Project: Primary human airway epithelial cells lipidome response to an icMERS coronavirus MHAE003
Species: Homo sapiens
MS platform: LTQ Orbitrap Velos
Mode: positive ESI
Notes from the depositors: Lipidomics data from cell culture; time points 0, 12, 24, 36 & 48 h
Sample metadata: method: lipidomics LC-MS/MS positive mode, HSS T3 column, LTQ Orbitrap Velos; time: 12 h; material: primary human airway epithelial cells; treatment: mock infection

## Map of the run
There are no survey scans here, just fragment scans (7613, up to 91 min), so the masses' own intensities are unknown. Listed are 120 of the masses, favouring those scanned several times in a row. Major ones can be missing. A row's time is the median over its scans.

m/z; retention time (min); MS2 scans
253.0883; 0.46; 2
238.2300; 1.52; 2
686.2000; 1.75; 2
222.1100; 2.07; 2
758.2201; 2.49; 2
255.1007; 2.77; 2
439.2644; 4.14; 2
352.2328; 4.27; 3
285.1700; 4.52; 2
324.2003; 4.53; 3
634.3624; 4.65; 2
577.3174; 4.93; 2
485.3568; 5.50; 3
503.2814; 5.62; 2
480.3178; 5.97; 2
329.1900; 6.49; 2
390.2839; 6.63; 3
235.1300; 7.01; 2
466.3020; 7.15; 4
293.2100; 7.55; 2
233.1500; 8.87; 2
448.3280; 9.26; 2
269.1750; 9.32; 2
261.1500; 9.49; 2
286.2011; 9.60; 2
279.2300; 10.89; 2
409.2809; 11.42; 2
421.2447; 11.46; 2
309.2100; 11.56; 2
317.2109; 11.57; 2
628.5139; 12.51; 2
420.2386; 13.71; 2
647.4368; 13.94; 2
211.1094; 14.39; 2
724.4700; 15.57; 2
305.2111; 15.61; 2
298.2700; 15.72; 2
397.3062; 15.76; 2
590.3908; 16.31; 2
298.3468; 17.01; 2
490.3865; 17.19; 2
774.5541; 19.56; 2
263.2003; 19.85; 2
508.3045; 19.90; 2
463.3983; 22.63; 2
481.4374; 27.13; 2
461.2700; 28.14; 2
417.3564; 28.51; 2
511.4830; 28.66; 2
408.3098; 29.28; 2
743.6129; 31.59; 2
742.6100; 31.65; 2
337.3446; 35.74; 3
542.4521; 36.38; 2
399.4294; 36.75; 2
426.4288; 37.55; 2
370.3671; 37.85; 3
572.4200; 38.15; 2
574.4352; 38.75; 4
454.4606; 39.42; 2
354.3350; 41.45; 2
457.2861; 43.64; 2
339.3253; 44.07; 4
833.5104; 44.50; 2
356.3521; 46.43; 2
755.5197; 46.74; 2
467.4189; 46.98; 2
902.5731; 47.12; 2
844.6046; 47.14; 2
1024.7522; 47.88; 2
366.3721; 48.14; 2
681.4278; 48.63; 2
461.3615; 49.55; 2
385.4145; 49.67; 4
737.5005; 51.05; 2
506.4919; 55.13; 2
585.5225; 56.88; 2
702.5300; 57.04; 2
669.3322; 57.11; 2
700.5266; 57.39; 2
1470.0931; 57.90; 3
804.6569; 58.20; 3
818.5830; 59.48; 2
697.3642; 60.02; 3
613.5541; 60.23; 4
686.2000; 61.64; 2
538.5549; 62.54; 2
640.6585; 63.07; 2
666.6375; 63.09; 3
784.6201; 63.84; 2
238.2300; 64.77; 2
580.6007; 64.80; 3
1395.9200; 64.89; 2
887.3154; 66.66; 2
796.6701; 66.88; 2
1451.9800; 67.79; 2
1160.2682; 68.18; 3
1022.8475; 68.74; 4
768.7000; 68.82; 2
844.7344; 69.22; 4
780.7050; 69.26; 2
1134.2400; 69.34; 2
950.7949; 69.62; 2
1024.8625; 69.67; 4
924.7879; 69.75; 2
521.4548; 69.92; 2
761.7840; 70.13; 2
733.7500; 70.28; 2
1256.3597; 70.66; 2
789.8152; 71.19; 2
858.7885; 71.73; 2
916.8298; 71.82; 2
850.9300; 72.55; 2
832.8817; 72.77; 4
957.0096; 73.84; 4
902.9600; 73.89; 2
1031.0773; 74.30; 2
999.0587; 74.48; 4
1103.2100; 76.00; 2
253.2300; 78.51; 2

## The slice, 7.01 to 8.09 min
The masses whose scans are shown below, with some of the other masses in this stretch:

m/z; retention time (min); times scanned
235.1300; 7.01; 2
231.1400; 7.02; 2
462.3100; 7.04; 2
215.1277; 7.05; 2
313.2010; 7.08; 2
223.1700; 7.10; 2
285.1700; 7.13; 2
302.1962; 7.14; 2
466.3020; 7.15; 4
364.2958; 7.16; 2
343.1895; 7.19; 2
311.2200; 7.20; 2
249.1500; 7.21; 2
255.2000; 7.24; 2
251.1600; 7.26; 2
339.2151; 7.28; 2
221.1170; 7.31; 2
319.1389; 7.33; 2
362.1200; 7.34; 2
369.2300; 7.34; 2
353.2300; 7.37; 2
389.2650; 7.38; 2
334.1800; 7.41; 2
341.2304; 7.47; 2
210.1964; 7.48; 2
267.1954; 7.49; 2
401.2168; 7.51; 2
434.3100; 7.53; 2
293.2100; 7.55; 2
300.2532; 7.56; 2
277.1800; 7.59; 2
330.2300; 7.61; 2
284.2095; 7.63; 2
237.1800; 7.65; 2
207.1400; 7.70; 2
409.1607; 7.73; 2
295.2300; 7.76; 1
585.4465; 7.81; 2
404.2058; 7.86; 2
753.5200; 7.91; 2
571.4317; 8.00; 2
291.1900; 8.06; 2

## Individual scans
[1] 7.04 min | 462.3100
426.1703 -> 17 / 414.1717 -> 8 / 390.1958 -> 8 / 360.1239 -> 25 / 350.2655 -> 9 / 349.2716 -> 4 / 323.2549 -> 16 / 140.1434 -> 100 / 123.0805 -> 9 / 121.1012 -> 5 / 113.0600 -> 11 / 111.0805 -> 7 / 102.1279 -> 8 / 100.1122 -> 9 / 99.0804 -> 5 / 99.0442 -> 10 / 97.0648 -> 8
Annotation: Small ions: 140.1434 C9H18N+, 102.1279 C6H16N+, 100.1122 C6H14N+. Tentative formulas, best first: C29H40N3O2+ 0.09. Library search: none.

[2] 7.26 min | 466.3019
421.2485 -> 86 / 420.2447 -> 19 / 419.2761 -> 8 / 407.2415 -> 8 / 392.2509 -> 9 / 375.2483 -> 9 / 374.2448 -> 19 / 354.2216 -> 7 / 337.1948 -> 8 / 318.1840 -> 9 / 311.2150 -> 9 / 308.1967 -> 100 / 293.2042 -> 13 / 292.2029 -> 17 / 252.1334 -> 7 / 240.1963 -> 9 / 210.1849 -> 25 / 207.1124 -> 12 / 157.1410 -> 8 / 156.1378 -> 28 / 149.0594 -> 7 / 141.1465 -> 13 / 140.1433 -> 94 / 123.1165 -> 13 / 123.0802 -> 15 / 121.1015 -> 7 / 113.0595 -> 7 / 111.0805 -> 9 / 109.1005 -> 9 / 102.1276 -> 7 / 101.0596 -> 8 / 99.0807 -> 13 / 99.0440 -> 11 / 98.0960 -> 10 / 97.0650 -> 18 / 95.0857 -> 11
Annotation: Small ions: 140.1433 C9H18N+, 123.1165 C9H15+, 121.1015 C9H13+, 102.1276 C6H16N+, 98.0960 C6H12N+, 95.0857 C7H11+. Formula: undetermined. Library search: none.

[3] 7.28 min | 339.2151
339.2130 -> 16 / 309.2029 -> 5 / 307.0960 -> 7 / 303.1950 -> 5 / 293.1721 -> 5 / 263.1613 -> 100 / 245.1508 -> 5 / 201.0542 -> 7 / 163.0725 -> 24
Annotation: Formula: undetermined. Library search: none.

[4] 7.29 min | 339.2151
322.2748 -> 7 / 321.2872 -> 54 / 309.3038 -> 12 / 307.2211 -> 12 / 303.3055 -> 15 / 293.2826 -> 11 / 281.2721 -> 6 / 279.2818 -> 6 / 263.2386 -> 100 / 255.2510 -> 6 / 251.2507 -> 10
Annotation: Ion formula probably C19H31O5+. Some main peaks are unassigned, so the spectrum may be mixed.

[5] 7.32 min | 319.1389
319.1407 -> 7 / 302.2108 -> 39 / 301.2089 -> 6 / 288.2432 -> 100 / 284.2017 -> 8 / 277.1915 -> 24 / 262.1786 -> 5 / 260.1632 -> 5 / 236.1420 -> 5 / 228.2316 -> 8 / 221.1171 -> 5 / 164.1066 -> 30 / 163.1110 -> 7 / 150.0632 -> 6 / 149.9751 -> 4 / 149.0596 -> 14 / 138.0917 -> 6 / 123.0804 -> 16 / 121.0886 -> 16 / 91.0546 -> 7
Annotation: Ion formula probably C14H23O8+. Another ion of the same compound would help confirm this.

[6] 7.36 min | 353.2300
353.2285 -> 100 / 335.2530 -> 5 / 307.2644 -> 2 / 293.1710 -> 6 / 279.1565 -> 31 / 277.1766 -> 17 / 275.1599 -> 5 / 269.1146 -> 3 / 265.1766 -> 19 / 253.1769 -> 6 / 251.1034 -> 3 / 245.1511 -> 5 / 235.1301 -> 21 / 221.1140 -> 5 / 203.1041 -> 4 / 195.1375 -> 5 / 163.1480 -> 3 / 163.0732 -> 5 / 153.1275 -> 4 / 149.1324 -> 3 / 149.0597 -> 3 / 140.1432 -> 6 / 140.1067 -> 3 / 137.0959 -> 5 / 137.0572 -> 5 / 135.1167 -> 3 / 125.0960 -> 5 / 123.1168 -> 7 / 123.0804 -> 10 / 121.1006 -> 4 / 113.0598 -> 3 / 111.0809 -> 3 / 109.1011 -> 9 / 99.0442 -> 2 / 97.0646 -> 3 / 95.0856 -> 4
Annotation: Small ions: 163.1480 C12H19+, 149.1324 C11H17+, 140.1432 C9H18N+, 135.1167 C10H15+, 123.1168 C9H15+, 109.1011 C8H13+, 95.0856 C7H11+. Formula: undetermined. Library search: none.

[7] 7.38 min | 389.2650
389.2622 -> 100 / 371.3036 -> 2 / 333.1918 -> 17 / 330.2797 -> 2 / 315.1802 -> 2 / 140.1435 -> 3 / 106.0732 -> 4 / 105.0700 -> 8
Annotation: Small ions: 140.1435 C9H18N+, 105.0700 C8H9+. Formula: undetermined. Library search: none.

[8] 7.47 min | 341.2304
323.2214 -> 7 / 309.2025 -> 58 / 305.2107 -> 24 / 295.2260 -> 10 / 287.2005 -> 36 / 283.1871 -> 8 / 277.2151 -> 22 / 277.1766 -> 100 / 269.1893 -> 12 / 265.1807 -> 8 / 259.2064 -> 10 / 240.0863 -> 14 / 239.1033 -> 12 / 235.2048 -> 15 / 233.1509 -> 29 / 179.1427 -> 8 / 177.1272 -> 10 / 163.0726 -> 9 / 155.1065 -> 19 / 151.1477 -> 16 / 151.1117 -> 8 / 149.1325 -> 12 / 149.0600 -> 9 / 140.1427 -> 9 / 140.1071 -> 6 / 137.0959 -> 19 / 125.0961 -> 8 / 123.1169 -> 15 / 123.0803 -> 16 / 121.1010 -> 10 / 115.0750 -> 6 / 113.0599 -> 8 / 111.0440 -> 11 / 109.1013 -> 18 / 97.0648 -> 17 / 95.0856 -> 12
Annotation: Mass differences fit 2 H2O to 305.2107, CH2O2 to 295.2260, 3 H2O to 287.2005, CH2O2 + H2O to 277.2151. Small ions: 151.1477 C11H19+, 149.1325 C11H17+, 140.1427 C9H18N+, 123.1169 C9H15+, 121.1010 C9H13+, 109.1013 C8H13+, 95.0856 C7H11+. Formula: undetermined. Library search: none.

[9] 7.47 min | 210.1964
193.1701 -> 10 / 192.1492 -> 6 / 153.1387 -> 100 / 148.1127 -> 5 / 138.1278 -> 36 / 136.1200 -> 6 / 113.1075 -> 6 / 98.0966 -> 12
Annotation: Ion C12H24N3+, likely [M+H]+ of C12H23N3; structure open.
Annotated peaks: 98.0966: C6H12N+ | 113.1075: C6H13N2+ (loss of C6H11N) | 138.1278: C9H16N+ (loss of C3H8N2) | 153.1387: C9H17N2+ (loss of C3H7N) | 193.1701: C12H21N2+ (loss of NH3)

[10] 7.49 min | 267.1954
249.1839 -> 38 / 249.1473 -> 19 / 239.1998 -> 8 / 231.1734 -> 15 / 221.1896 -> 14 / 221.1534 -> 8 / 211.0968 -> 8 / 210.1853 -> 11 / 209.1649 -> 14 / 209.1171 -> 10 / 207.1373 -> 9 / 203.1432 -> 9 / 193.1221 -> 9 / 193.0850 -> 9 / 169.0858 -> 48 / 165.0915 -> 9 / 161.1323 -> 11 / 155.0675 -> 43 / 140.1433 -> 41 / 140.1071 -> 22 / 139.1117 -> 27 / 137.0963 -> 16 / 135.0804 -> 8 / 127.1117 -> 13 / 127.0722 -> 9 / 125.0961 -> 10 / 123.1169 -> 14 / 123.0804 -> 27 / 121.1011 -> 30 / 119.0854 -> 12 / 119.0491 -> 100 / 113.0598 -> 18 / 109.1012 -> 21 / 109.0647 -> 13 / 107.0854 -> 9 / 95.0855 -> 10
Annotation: Mass differences fit CH2O2 to 221.1896. Small ions: 161.1323 C12H17+, 123.1169 C9H15+, 121.1011 C9H13+, 119.0854 C9H11+, 109.1012 C8H13+, 107.0854 C8H11+, 95.0855 C7H11+. Formula: undetermined. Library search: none.

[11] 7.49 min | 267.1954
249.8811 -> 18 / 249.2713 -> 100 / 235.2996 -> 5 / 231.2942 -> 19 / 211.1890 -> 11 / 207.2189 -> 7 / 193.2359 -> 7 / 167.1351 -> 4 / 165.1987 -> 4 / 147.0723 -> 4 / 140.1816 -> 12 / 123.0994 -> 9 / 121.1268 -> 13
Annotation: Composition C16H27O3+; not identified further. This scan alone may not settle the call. Some main peaks are unassigned, so the spectrum may be mixed.

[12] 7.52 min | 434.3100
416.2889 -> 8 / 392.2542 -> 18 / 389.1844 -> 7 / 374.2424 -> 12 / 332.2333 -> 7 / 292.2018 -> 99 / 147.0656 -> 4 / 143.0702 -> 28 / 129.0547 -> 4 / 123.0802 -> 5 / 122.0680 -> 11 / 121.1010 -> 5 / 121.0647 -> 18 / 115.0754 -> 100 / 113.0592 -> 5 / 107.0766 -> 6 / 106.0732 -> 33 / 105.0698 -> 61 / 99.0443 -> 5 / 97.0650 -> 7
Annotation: Small ions: 121.1010 C9H13+, 105.0698 C8H9+. Formula: undetermined. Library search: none.

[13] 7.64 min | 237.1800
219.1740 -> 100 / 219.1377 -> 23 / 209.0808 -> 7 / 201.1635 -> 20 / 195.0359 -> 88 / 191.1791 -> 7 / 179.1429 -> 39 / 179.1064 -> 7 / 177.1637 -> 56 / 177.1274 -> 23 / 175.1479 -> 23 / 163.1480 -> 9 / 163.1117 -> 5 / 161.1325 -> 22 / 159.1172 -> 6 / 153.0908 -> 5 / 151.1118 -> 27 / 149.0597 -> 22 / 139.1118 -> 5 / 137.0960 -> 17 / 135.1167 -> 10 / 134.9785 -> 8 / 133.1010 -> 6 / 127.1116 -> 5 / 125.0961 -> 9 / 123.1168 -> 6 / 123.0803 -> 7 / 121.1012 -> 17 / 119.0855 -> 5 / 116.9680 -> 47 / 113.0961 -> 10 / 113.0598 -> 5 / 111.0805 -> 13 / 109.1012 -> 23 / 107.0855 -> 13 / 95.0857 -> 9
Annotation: Formula: undetermined. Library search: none.

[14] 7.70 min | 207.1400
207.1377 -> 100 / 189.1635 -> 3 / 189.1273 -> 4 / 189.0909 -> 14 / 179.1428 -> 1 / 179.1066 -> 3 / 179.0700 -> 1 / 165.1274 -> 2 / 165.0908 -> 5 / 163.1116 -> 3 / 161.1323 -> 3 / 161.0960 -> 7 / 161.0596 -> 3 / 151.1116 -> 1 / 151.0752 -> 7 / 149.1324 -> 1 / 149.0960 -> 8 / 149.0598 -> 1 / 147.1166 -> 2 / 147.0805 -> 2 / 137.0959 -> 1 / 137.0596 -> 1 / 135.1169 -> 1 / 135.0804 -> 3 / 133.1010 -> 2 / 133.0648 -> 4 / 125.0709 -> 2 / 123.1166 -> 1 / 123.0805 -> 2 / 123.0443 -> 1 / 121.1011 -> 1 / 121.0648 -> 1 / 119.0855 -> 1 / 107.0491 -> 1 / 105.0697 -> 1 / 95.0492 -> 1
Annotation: Composition C13H19O2+; not identified further.
Annotated peaks: 95.0492: C6H7O+ | 105.0697: C8H9+ | 107.0491: C7H7O+ | 119.0855: C9H11+ (loss of C4H8O2) | 121.0648: C8H9O+ (loss of C5H10O) | 121.1011: C9H13+ (loss of C4H6O2) | 123.0443: C7H7O2+ (loss of C6H12) | 123.0805: C8H11O+ (loss of C5H8O) | 123.1166: C9H15+ (loss of C4H4O2) | 133.0648: C9H9O+ (loss of C4H10O) | 133.1010: C10H13+ (loss of C3H6O2) | 135.0804: C9H11O+ (loss of C4H8O) | 135.1169: C10H15+ (loss of C3H4O2) | 137.0596: C8H9O2+ (loss of C5H10) | 137.0959: C9H13O+ (loss of C4H6O) | 147.0805: C10H11O+ (loss of C3H8O) | 147.1166: C11H15+ (loss of C2H4O2) | 149.0598: C9H9O2+ (loss of C4H10) | 149.0960: C10H13O+ (loss of C3H6O) | 149.1324: C11H17+ (loss of C2H2O2) | 151.0752: C9H11O2+ (loss of C4H8) | 151.1116: C10H15O+ (loss of C3H4O) | 161.0960: C11H13O+ (loss of C2H6O) | 161.1323: C12H17+ (loss of CH2O2) | 163.1116: C11H15O+ (loss of C2H4O) | 165.0908: C10H13O2+ (loss of C3H6) | 165.1274: C11H17O+ (loss of C2H2O) | 179.1066: C11H15O2+ (loss of C2H4) | 179.1428: C12H19O+ (loss of CO) | 189.1273: C13H17O+ (loss of H2O) | 207.1377: C13H19O2+ (precursor)

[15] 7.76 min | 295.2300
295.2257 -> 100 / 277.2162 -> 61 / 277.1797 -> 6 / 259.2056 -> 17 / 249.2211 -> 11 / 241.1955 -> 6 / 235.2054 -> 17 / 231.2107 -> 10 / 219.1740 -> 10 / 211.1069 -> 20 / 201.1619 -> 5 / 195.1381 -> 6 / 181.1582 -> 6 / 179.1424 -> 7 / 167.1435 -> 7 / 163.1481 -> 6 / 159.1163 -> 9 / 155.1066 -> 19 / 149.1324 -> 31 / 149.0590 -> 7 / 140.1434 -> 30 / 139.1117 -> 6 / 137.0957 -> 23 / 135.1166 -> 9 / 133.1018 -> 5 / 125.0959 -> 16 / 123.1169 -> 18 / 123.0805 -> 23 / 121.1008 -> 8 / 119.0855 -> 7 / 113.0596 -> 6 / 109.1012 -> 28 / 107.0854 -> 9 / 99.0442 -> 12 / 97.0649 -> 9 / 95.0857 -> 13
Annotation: Small ions: 95.0857 C7H11+. Formula: undetermined. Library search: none.

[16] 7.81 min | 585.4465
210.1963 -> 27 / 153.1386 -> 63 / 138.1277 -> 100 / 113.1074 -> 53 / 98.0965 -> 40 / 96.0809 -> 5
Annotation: Small ions: 153.1386 C9H17N2+, 138.1277 C9H16N+, 113.1074 C6H13N2+, 98.0965 C6H12N+, 96.0809 C6H10N+. Tentative formulas, best first: C32H61N2O7+ 0.16. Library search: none.

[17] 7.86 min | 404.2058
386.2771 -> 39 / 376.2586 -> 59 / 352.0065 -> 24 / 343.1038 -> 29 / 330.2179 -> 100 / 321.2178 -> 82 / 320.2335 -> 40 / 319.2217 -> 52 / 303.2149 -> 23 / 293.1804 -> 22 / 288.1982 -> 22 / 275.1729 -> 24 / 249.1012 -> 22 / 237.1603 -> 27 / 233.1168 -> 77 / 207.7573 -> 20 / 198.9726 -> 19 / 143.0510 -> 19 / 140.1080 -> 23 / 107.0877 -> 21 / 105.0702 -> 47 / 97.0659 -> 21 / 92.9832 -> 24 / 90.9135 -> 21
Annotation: Small ions: 140.1080 C8H14NO+, 105.0702 C8H9+, 97.0659 C6H9O+. Formula: undetermined. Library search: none.

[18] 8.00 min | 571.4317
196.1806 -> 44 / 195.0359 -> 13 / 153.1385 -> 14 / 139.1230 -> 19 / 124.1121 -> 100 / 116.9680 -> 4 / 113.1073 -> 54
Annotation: Small ions: 153.1385 C9H17N2+, 139.1230 C8H15N2+, 124.1121 C8H14N+, 113.1073 C6H13N2+. Tentative formulas, best first: C31H59N2O7+ 0.18. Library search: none.

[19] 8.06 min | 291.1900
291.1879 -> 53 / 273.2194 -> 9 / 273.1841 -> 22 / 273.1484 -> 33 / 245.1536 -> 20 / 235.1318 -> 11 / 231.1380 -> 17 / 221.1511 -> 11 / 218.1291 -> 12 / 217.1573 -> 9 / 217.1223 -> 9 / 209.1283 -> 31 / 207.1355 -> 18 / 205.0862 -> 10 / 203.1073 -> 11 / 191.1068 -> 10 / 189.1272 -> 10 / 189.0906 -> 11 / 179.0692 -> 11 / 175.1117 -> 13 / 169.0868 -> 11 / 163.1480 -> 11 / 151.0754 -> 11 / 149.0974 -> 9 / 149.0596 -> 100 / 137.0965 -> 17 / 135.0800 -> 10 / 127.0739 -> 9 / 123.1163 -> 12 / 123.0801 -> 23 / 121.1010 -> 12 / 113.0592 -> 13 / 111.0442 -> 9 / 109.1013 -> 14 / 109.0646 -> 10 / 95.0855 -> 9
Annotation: Small ions: 163.1480 C12H19+, 121.1010 C9H13+, 109.1013 C8H13+, 95.0855 C7H11+. Formula: undetermined. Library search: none.

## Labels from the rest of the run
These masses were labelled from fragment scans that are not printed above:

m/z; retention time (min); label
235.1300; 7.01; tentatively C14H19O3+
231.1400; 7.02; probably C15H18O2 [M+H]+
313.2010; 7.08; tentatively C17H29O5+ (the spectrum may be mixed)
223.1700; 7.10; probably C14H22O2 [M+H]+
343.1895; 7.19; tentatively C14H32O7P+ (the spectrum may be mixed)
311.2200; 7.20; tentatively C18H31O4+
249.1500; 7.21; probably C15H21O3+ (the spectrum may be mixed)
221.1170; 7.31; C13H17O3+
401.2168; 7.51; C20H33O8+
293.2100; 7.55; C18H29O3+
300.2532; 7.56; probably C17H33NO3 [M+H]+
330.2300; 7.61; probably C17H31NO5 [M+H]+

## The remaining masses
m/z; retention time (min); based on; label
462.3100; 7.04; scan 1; not assigned
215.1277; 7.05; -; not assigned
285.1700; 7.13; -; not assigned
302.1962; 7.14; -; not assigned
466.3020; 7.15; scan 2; not assigned
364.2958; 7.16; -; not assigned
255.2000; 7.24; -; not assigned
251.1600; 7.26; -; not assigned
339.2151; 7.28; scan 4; tentatively C19H31O5+ (the spectrum may be mixed)
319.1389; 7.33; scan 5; tentatively C14H23O8+
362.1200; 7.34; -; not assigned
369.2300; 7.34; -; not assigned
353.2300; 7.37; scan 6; not assigned
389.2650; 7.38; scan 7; not assigned
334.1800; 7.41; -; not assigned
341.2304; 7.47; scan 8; not assigned
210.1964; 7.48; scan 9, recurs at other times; probably C12H23N3 [M+H]+ (perhaps background, or a peak's tail)
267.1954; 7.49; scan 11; probably C16H27O3+ (the spectrum may be mixed)
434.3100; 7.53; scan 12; not assigned
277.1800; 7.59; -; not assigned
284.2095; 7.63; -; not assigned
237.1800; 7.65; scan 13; not assigned
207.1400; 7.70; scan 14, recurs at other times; C13H19O2+ (perhaps background, or a peak's tail)
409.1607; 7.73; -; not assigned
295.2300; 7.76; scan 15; not assigned
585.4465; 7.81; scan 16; not assigned
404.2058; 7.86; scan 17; not assigned
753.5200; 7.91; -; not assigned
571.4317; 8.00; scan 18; not assigned
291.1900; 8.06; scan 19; not assigned